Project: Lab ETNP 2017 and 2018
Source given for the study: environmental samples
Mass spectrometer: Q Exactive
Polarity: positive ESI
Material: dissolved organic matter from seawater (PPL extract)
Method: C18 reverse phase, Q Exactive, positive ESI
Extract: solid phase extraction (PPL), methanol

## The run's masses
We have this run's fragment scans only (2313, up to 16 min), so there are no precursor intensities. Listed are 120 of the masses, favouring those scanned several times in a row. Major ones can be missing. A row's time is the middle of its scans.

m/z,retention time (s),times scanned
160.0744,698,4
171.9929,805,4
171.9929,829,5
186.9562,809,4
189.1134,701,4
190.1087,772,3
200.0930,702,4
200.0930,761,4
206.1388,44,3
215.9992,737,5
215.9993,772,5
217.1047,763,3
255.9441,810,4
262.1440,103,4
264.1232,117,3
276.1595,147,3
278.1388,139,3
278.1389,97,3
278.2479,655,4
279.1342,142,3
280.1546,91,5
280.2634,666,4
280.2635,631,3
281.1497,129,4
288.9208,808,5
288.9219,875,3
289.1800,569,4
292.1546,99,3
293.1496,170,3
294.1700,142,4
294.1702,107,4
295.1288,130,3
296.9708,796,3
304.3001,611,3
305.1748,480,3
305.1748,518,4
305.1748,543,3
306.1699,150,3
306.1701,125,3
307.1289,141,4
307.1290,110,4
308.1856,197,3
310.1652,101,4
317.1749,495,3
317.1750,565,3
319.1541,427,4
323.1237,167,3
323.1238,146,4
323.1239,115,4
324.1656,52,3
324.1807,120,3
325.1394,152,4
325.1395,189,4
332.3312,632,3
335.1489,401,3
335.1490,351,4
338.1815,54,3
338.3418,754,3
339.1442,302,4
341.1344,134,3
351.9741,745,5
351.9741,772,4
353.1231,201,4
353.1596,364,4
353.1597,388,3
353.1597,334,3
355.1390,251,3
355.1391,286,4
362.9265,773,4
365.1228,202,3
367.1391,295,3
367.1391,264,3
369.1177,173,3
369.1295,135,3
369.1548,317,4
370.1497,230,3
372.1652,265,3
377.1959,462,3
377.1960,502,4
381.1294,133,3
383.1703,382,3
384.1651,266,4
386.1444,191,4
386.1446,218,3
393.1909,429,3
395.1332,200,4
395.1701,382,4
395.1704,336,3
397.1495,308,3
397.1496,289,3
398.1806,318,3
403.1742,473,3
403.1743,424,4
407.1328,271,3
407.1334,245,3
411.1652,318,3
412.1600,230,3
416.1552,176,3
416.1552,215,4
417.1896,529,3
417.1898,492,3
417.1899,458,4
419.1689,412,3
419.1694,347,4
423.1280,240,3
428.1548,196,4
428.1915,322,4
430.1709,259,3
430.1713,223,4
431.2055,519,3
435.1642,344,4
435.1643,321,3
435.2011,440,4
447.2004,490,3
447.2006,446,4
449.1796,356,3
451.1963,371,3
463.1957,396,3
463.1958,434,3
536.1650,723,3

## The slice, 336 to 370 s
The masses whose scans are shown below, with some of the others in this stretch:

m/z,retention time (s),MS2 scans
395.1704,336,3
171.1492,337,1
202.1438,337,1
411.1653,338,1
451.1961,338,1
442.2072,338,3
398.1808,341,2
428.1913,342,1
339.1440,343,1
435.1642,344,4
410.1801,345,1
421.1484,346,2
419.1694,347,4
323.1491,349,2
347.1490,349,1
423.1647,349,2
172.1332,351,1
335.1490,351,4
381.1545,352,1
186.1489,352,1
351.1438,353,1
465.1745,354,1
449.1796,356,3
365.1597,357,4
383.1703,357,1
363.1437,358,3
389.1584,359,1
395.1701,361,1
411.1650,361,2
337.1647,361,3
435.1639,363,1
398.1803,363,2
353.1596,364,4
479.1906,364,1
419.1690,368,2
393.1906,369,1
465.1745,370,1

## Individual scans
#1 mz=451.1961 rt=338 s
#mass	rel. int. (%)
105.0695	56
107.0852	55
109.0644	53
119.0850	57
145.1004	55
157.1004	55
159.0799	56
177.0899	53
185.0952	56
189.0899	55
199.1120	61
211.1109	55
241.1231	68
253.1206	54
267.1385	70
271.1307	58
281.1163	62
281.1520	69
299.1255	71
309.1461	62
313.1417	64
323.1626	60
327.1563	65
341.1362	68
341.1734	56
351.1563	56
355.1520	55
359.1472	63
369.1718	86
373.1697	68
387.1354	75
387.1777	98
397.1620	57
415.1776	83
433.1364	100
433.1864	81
The ion is C23H31O9+. This scan alone may not settle the call.

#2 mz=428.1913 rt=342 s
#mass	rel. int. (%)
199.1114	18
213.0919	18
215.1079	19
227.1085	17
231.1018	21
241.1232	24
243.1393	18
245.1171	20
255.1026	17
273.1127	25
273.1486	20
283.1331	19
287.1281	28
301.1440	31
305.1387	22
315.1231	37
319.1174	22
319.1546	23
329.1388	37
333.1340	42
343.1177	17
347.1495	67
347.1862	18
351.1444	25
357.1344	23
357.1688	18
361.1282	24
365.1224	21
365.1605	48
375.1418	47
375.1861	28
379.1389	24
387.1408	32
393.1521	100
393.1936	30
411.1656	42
Ion C20H30NO9+, likely [M+NH4]+ of C20H26O9; structure open.
Fragment ions:
  199.1114: C14H15O+
  213.0919: C14H13O2+
  231.1018: C14H15O3+
  245.1171: C15H17O3+
  273.1486: C17H21O3+
  283.1331: C18H19O3+
  287.1281: C17H19O4+
  301.1440: C18H21O4+
  305.1387: C17H21O5+
  315.1231: C18H19O5+
  319.1174: C17H19O6+
  319.1546: C18H23O5+
  329.1388: C19H21O5+
  333.1340: C18H21O6+
  343.1177: C19H19O6+
  347.1495: C19H23O6+
  351.1444: C18H23O7+
  357.1344: C20H21O6+
  361.1282: C19H21O7+
  365.1224: C18H21O8+
  365.1605: C19H25O7+
  379.1389: C19H23O8+
  411.1656: C20H27O9+

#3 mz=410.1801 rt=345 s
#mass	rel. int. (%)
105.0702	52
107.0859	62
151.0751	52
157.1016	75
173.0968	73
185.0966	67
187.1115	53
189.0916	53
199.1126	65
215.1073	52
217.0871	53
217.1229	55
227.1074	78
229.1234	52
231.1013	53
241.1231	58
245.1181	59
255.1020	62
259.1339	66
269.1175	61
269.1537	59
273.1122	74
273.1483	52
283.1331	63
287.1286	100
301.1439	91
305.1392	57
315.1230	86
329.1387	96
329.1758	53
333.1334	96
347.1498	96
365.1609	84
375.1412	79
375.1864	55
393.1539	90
Probably not a sample metabolite as such: calcium adduct ion, CaC14H35O9Na+.

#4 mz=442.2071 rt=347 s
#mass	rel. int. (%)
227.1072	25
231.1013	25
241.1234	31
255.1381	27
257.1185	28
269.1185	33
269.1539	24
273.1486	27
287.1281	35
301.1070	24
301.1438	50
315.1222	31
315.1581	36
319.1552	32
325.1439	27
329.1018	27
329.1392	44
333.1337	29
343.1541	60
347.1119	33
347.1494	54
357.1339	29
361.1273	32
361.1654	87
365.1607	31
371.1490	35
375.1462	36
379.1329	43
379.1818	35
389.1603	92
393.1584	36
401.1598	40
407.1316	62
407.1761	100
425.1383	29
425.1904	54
Ion C21H32NO9+, likely [M+NH4]+ of C21H28O9; structure open.
Fragment ions:
  227.1072: C15H15O2+
  231.1013: C14H15O3+
  241.1234: C16H17O2+
  269.1539: C18H21O2+
  273.1486: C17H21O3+
  301.1438: C18H21O4+
  315.1222: C18H19O5+
  319.1552: C18H23O5+
  325.1439: C20H21O4+
  329.1018: C18H17O6+
  329.1392: C19H21O5+
  333.1337: C18H21O6+
  343.1541: C20H23O5+
  347.1119: C18H19O7+
  347.1494: C19H23O6+
  357.1339: C20H21O6+
  361.1273: C19H21O7+
  361.1654: C20H25O6+
  365.1607: C19H25O7+
  371.1490: C21H23O6+
  389.1603: C21H25O7+

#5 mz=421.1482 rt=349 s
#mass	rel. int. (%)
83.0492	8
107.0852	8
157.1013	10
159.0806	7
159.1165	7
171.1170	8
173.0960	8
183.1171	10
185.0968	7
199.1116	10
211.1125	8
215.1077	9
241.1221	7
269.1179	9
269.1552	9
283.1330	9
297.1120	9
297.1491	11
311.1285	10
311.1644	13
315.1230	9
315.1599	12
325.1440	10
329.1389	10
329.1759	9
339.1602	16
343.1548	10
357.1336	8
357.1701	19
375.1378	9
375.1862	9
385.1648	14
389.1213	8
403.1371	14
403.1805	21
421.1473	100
Tentative composition C21H25O9+. This scan alone may not settle the call.
Fragment ions:
  83.0492: C5H7O+
  107.0852: C8H11+
  159.0806: C11H11O+
  159.1165: C12H15+
  171.1170: C13H15+
  183.1171: C14H15+
  185.0968: C13H13O+
  199.1116: C14H15O+
  211.1125: C15H15O+
  215.1077: C14H15O2+
  241.1221: C16H17O2+
  269.1179: C17H17O3+
  283.1330: C18H19O3+
  297.1120: C18H17O4+
  297.1491: C19H21O3+
  311.1285: C19H19O4+
  315.1230: C18H19O5+
  315.1599: C19H23O4+
  325.1440: C20H21O4+
  329.1389: C19H21O5+
  343.1548: C20H23O5+
  357.1336: C20H21O6+
  421.1473: C21H25O9+ (precursor)

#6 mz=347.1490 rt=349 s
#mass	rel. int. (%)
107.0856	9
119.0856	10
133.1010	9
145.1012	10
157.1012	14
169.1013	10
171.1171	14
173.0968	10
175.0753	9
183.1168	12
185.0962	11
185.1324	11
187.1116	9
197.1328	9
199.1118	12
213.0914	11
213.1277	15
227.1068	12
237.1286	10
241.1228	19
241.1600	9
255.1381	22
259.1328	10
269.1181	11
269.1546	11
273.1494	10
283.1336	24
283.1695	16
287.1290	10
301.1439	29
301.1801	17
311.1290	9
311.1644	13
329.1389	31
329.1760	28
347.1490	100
Ion C19H23O6+, likely [M+H]+ of C19H22O6; structure open.
Possible structures for C19H22O6 [M+H]+ (probability):
  Gibberellic acid, C=C1CC23CC1(O)CCC2C12C=CC(O)C(C)(C(=O)O1)C2C3C(=O)O 17%
  Ponalactone A, CC(C)C1OC(=O)C=C2C1=CC1OC(=O)C3(C)C(O)C4OC4C2(C)C13 6%
  not listed 77%
Fragment ions:
  107.0856: C8H11+
  119.0856: C9H11+
  133.1010: C10H13+
  145.1012: C11H13+
  169.1013: C13H13+
  171.1171: C13H15+
  175.0753: C11H11O2+
  183.1168: C14H15+
  185.0962: C13H13O+
  185.1324: C14H17+
  187.1116: C13H15O+
  197.1328: C15H17+
  199.1118: C14H15O+
  213.0914: C14H13O2+
  213.1277: C15H17O+
  227.1068: C15H15O2+
  241.1228: C16H17O2+
  255.1381: C17H19O2+
  259.1328: C16H19O3+
  269.1181: C17H17O3+
  269.1546: C18H21O2+
  273.1494: C17H21O3+
  283.1336: C18H19O3+
  301.1439: C18H21O4+
  311.1290: C19H19O4+
  329.1389: C19H21O5+
  347.1490: C19H23O6+ (precursor)

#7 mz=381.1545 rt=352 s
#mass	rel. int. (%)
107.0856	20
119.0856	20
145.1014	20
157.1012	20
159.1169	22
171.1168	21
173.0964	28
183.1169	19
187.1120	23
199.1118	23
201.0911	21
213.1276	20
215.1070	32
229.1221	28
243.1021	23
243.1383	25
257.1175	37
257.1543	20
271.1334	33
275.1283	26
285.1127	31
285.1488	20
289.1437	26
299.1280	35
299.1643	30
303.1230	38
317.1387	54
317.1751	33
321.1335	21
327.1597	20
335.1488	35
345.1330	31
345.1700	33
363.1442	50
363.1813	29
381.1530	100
Ion C19H25O8+, likely [M+H]+ of C19H24O8; structure open.
Fragment ions:
  107.0856: C8H11+
  119.0856: C9H11+
  145.1014: C11H13+
  159.1169: C12H15+
  171.1168: C13H15+
  183.1169: C14H15+
  187.1120: C13H15O+
  199.1118: C14H15O+
  201.0911: C13H13O2+
  213.1276: C15H17O+
  215.1070: C14H15O2+
  229.1221: C15H17O2+
  243.1021: C15H15O3+
  243.1383: C16H19O2+
  257.1175: C16H17O3+
  257.1543: C17H21O2+
  271.1334: C17H19O3+
  275.1283: C16H19O4+
  285.1127: C17H17O4+
  285.1488: C18H21O3+
  289.1437: C17H21O4+
  299.1280: C18H19O4+
  303.1230: C17H19O5+
  317.1387: C18H21O5+
  321.1335: C17H21O6+
  335.1488: C18H23O6+
  345.1330: C19H21O6+
  363.1442: C19H23O7+
  381.1530: C19H25O8+ (precursor)

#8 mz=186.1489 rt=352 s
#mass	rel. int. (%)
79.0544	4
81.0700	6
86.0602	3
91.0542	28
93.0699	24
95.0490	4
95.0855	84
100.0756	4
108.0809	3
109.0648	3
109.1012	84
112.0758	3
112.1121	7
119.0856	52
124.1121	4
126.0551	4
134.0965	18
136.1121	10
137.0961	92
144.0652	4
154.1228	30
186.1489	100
The ion is C10H20NO2+.
Fragment ions:
  79.0544: C6H7+
  81.0700: C6H9+
  91.0542: C7H7+
  93.0699: C7H9+
  95.0490: C6H7O+
  95.0855: C7H11+
  100.0756: C5H10NO+
  109.1012: C8H13+
  112.1121: C7H14N+
  119.0856: C9H11+
  124.1121: C8H14N+
  134.0965: C9H12N+
  136.1121: C9H14N+
  137.0961: C9H13O+
  154.1228: C9H16NO+
  186.1489: C10H20NO2+ (precursor)

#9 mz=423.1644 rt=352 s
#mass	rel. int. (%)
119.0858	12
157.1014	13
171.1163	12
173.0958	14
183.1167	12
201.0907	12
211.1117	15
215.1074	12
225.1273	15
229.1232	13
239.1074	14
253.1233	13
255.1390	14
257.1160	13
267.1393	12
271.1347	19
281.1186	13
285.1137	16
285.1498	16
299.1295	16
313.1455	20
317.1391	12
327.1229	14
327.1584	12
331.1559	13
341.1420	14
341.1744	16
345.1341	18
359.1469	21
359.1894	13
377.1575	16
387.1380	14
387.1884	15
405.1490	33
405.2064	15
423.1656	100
Ion C21H27O9+, likely [M+H]+ of C21H26O9; structure open.

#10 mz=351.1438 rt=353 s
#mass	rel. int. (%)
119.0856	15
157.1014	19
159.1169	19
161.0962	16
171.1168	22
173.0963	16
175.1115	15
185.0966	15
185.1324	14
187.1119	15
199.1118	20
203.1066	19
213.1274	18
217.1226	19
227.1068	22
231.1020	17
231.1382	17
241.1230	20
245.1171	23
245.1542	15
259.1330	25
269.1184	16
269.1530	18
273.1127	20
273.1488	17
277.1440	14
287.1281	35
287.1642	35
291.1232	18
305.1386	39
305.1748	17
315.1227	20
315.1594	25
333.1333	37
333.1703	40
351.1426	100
Ion C18H23O7+, likely [M+H]+ of C18H22O7; structure open.
Fragment ions:
  119.0856: C9H11+
  159.1169: C12H15+
  161.0962: C11H13O+
  171.1168: C13H15+
  175.1115: C12H15O+
  185.0966: C13H13O+
  185.1324: C14H17+
  187.1119: C13H15O+
  199.1118: C14H15O+
  203.1066: C13H15O2+
  213.1274: C15H17O+
  217.1226: C14H17O2+
  227.1068: C15H15O2+
  231.1020: C14H15O3+
  231.1382: C15H19O2+
  241.1230: C16H17O2+
  245.1171: C15H17O3+
  245.1542: C16H21O2+
  259.1330: C16H19O3+
  269.1184: C17H17O3+
  273.1127: C16H17O4+
  273.1488: C17H21O3+
  277.1440: C16H21O4+
  287.1281: C17H19O4+
  291.1232: C16H19O5+
  305.1386: C17H21O5+
  315.1227: C18H19O5+
  333.1333: C18H21O6+
  351.1426: C18H23O7+ (precursor)

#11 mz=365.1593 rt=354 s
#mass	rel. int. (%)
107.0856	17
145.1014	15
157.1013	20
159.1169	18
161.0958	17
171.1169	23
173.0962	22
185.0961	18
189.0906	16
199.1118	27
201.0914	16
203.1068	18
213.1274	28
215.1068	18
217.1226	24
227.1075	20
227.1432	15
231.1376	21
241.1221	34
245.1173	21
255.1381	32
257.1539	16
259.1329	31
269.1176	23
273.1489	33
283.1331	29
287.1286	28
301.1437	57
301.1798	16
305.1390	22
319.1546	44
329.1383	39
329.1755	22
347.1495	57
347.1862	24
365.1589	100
The ion is C19H25O7+.
Fragment ions:
  107.0856: C8H11+
  145.1014: C11H13+
  159.1169: C12H15+
  161.0958: C11H13O+
  171.1169: C13H15+
  185.0961: C13H13O+
  189.0906: C12H13O2+
  199.1118: C14H15O+
  201.0914: C13H13O2+
  203.1068: C13H15O2+
  213.1274: C15H17O+
  215.1068: C14H15O2+
  217.1226: C14H17O2+
  227.1075: C15H15O2+
  227.1432: C16H19O+
  231.1376: C15H19O2+
  241.1221: C16H17O2+
  245.1173: C15H17O3+
  255.1381: C17H19O2+
  257.1539: C17H21O2+
  259.1329: C16H19O3+
  269.1176: C17H17O3+
  273.1489: C17H21O3+
  283.1331: C18H19O3+
  287.1286: C17H19O4+
  301.1437: C18H21O4+
  305.1390: C17H21O5+
  319.1546: C18H23O5+
  329.1383: C19H21O5+
  347.1495: C19H23O6+
  365.1589: C19H25O7+ (precursor)

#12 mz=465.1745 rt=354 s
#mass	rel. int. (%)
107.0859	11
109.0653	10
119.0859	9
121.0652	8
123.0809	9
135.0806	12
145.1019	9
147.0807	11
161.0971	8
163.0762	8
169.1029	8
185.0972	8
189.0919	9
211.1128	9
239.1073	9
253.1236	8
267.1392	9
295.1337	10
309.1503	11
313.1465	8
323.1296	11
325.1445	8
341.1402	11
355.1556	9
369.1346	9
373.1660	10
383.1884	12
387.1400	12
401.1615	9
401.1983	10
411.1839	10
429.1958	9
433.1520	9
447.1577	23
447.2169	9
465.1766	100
Tentative composition C23H29O10+. This scan alone may not settle the call.

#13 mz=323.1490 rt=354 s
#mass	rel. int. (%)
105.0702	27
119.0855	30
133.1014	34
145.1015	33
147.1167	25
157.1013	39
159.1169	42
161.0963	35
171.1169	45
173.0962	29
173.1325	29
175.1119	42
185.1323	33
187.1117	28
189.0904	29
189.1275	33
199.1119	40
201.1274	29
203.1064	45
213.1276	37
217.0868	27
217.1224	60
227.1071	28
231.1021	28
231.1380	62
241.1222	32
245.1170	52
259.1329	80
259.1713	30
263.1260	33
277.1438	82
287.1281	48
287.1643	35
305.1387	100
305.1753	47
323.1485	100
Ion C17H23O6+, likely [M+H]+ of C17H22O6; structure open.
Fragment ions:
  105.0702: C8H9+
  119.0855: C9H11+
  133.1014: C10H13+
  145.1015: C11H13+
  147.1167: C11H15+
  159.1169: C12H15+
  161.0963: C11H13O+
  171.1169: C13H15+
  173.1325: C13H17+
  175.1119: C12H15O+
  185.1323: C14H17+
  187.1117: C13H15O+
  189.0904: C12H13O2+
  189.1275: C13H17O+
  199.1119: C14H15O+
  201.1274: C14H17O+
  203.1064: C13H15O2+
  213.1276: C15H17O+
  217.0868: C13H13O3+
  217.1224: C14H17O2+
  227.1071: C15H15O2+
  231.1021: C14H15O3+
  231.1380: C15H19O2+
  241.1222: C16H17O2+
  245.1170: C15H17O3+
  259.1329: C16H19O3+
  277.1438: C16H21O4+
  287.1281: C17H19O4+
  305.1387: C17H21O5+
  323.1485: C17H23O6+ (precursor)

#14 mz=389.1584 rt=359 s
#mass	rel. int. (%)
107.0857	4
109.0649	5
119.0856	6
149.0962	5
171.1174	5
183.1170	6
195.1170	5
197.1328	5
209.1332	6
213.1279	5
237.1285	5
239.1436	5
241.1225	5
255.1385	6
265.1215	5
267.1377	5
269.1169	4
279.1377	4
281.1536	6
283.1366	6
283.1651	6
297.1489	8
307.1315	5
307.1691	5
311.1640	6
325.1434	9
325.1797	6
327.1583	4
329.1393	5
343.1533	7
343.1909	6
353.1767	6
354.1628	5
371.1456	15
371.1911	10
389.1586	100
Probably not a sample metabolite as such: calcium adduct ion, CaC15H29N2O7+.

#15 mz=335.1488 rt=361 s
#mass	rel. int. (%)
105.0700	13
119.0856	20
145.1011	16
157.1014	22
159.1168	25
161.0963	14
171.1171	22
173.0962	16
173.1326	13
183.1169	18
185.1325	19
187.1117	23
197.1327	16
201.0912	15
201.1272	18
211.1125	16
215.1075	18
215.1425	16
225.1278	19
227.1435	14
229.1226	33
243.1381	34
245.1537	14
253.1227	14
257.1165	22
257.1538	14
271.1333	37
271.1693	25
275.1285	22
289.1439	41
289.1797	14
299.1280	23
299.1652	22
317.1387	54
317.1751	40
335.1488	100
Ion C18H23O6+, likely [M+H]+ of C18H22O6; structure open.
Fragment ions:
  105.0700: C8H9+
  119.0856: C9H11+
  145.1011: C11H13+
  159.1168: C12H15+
  161.0963: C11H13O+
  171.1171: C13H15+
  173.1326: C13H17+
  183.1169: C14H15+
  185.1325: C14H17+
  187.1117: C13H15O+
  197.1327: C15H17+
  201.0912: C13H13O2+
  201.1272: C14H17O+
  211.1125: C15H15O+
  215.1075: C14H15O2+
  215.1425: C15H19O+
  225.1278: C16H17O+
  227.1435: C16H19O+
  229.1226: C15H17O2+
  243.1381: C16H19O2+
  245.1537: C16H21O2+
  253.1227: C17H17O2+
  257.1165: C16H17O3+
  257.1538: C17H21O2+
  271.1333: C17H19O3+
  275.1285: C16H19O4+
  289.1439: C17H21O4+
  299.1280: C18H19O4+
  317.1387: C18H21O5+
  335.1488: C18H23O6+ (precursor)

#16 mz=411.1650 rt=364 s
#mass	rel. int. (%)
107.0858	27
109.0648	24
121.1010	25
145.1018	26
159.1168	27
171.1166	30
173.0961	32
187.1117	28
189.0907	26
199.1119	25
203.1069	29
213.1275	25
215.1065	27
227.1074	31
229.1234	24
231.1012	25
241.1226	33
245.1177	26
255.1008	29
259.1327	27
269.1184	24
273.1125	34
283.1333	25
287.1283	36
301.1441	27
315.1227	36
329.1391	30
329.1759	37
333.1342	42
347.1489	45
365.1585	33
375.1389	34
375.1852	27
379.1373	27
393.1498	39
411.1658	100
Ion C20H27O9+, likely [M+H]+ of C20H26O9; structure open.
Fragment ions:
  107.0858: C8H11+
  109.0648: C7H9O+
  121.1010: C9H13+
  145.1018: C11H13+
  159.1168: C12H15+
  171.1166: C13H15+
  187.1117: C13H15O+
  189.0907: C12H13O2+
  199.1119: C14H15O+
  203.1069: C13H15O2+
  213.1275: C15H17O+
  215.1065: C14H15O2+
  227.1074: C15H15O2+
  229.1234: C15H17O2+
  231.1012: C14H15O3+
  241.1226: C16H17O2+
  245.1177: C15H17O3+
  259.1327: C16H19O3+
  273.1125: C16H17O4+
  283.1333: C18H19O3+
  287.1283: C17H19O4+
  301.1441: C18H21O4+
  315.1227: C18H19O5+
  329.1391: C19H21O5+
  333.1342: C18H21O6+
  347.1489: C19H23O6+
  411.1658: C20H27O9+ (precursor)

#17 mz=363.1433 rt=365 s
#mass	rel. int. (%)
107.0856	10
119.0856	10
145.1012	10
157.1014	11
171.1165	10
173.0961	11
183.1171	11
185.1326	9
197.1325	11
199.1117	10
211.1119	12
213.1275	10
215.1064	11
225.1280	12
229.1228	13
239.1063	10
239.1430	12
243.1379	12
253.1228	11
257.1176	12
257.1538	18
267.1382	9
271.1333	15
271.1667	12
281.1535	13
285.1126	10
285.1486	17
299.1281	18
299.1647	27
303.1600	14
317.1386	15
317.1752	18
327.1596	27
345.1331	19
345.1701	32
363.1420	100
Ion C19H23O7+, likely [M+H]+ of C19H22O7; structure open.
Fragment ions:
  107.0856: C8H11+
  119.0856: C9H11+
  145.1012: C11H13+
  171.1165: C13H15+
  183.1171: C14H15+
  185.1326: C14H17+
  197.1325: C15H17+
  199.1117: C14H15O+
  211.1119: C15H15O+
  213.1275: C15H17O+
  215.1064: C14H15O2+
  225.1280: C16H17O+
  229.1228: C15H17O2+
  239.1063: C16H15O2+
  239.1430: C17H19O+
  243.1379: C16H19O2+
  253.1228: C17H17O2+
  257.1176: C16H17O3+
  257.1538: C17H21O2+
  267.1382: C18H19O2+
  271.1333: C17H19O3+
  285.1126: C17H17O4+
  285.1486: C18H21O3+
  299.1281: C18H19O4+
  317.1386: C18H21O5+
  345.1331: C19H21O6+
  363.1420: C19H23O7+ (precursor)

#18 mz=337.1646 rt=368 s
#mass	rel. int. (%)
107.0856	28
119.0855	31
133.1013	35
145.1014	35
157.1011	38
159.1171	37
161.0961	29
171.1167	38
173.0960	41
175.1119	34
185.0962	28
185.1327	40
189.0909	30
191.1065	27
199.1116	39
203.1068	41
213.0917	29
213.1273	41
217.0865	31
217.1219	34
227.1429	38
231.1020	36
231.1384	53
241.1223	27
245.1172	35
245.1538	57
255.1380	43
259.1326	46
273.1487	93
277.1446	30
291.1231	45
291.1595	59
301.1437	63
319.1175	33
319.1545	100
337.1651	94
Ion C18H25O6+, likely [M+H]+ of C18H24O6; structure open.
Fragment ions:
  107.0856: C8H11+
  119.0855: C9H11+
  133.1013: C10H13+
  145.1014: C11H13+
  159.1171: C12H15+
  161.0961: C11H13O+
  171.1167: C13H15+
  175.1119: C12H15O+
  185.0962: C13H13O+
  185.1327: C14H17+
  189.0909: C12H13O2+
  191.1065: C12H15O2+
  199.1116: C14H15O+
  203.1068: C13H15O2+
  213.1273: C15H17O+
  217.0865: C13H13O3+
  217.1219: C14H17O2+
  227.1429: C16H19O+
  231.1020: C14H15O3+
  231.1384: C15H19O2+
  241.1223: C16H17O2+
  245.1172: C15H17O3+
  245.1538: C16H21O2+
  255.1380: C17H19O2+
  259.1326: C16H19O3+
  273.1487: C17H21O3+
  277.1446: C16H21O4+
  291.1231: C16H19O5+
  291.1595: C17H23O4+
  301.1437: C18H21O4+
  319.1545: C18H23O5+
  337.1651: C18H25O6+ (precursor)

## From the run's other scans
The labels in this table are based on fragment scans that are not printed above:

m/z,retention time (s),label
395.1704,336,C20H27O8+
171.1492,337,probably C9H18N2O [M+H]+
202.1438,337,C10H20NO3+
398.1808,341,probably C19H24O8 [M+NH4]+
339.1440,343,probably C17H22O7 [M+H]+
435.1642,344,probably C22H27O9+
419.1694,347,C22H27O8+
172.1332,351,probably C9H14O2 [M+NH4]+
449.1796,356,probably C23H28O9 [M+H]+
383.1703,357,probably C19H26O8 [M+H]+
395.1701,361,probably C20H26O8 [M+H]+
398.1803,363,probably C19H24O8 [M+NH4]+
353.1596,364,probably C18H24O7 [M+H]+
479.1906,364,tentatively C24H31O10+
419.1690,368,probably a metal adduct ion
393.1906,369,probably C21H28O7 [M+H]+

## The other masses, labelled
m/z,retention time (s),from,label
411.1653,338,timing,probably [M+H]+ of the molecule that gives 428.1913 (C20H26O9)
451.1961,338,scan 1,probably C23H31O9+
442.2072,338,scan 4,probably C21H28O9 [M+NH4]+
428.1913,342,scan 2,probably C20H26O9 [M+NH4]+
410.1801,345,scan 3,probably a calcium adduct ion
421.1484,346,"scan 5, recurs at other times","tentatively C21H25O9+ (perhaps background, or a peak's tail)"
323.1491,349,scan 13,probably C17H22O6 [M+H]+
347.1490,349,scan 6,probably C19H22O6 [M+H]+
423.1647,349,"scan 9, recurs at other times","probably C21H26O9 [M+H]+ (perhaps background, or a peak's tail)"
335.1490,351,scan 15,probably C18H22O6 [M+H]+
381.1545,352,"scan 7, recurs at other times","probably C19H24O8 [M+H]+ (perhaps background, or a peak's tail)"
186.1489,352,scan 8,C10H20NO2+
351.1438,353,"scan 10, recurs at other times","probably C18H22O7 [M+H]+ (perhaps background, or a peak's tail)"
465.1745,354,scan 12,tentatively C23H29O10+
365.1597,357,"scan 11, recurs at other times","C19H25O7+ (perhaps background, or a peak's tail)"
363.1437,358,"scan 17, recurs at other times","probably C19H22O7 [M+H]+ (perhaps background, or a peak's tail)"
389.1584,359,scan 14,probably a calcium adduct ion
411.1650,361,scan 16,probably C20H26O9 [M+H]+
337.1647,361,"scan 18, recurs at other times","probably C18H24O6 [M+H]+ (perhaps background, or a peak's tail)"
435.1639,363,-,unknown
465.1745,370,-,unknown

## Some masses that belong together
- At 342 s, 2 masses probably come from one molecule, C20H26O9: 428.1913 [M+NH4]+ and 411.1653 [M+H]+.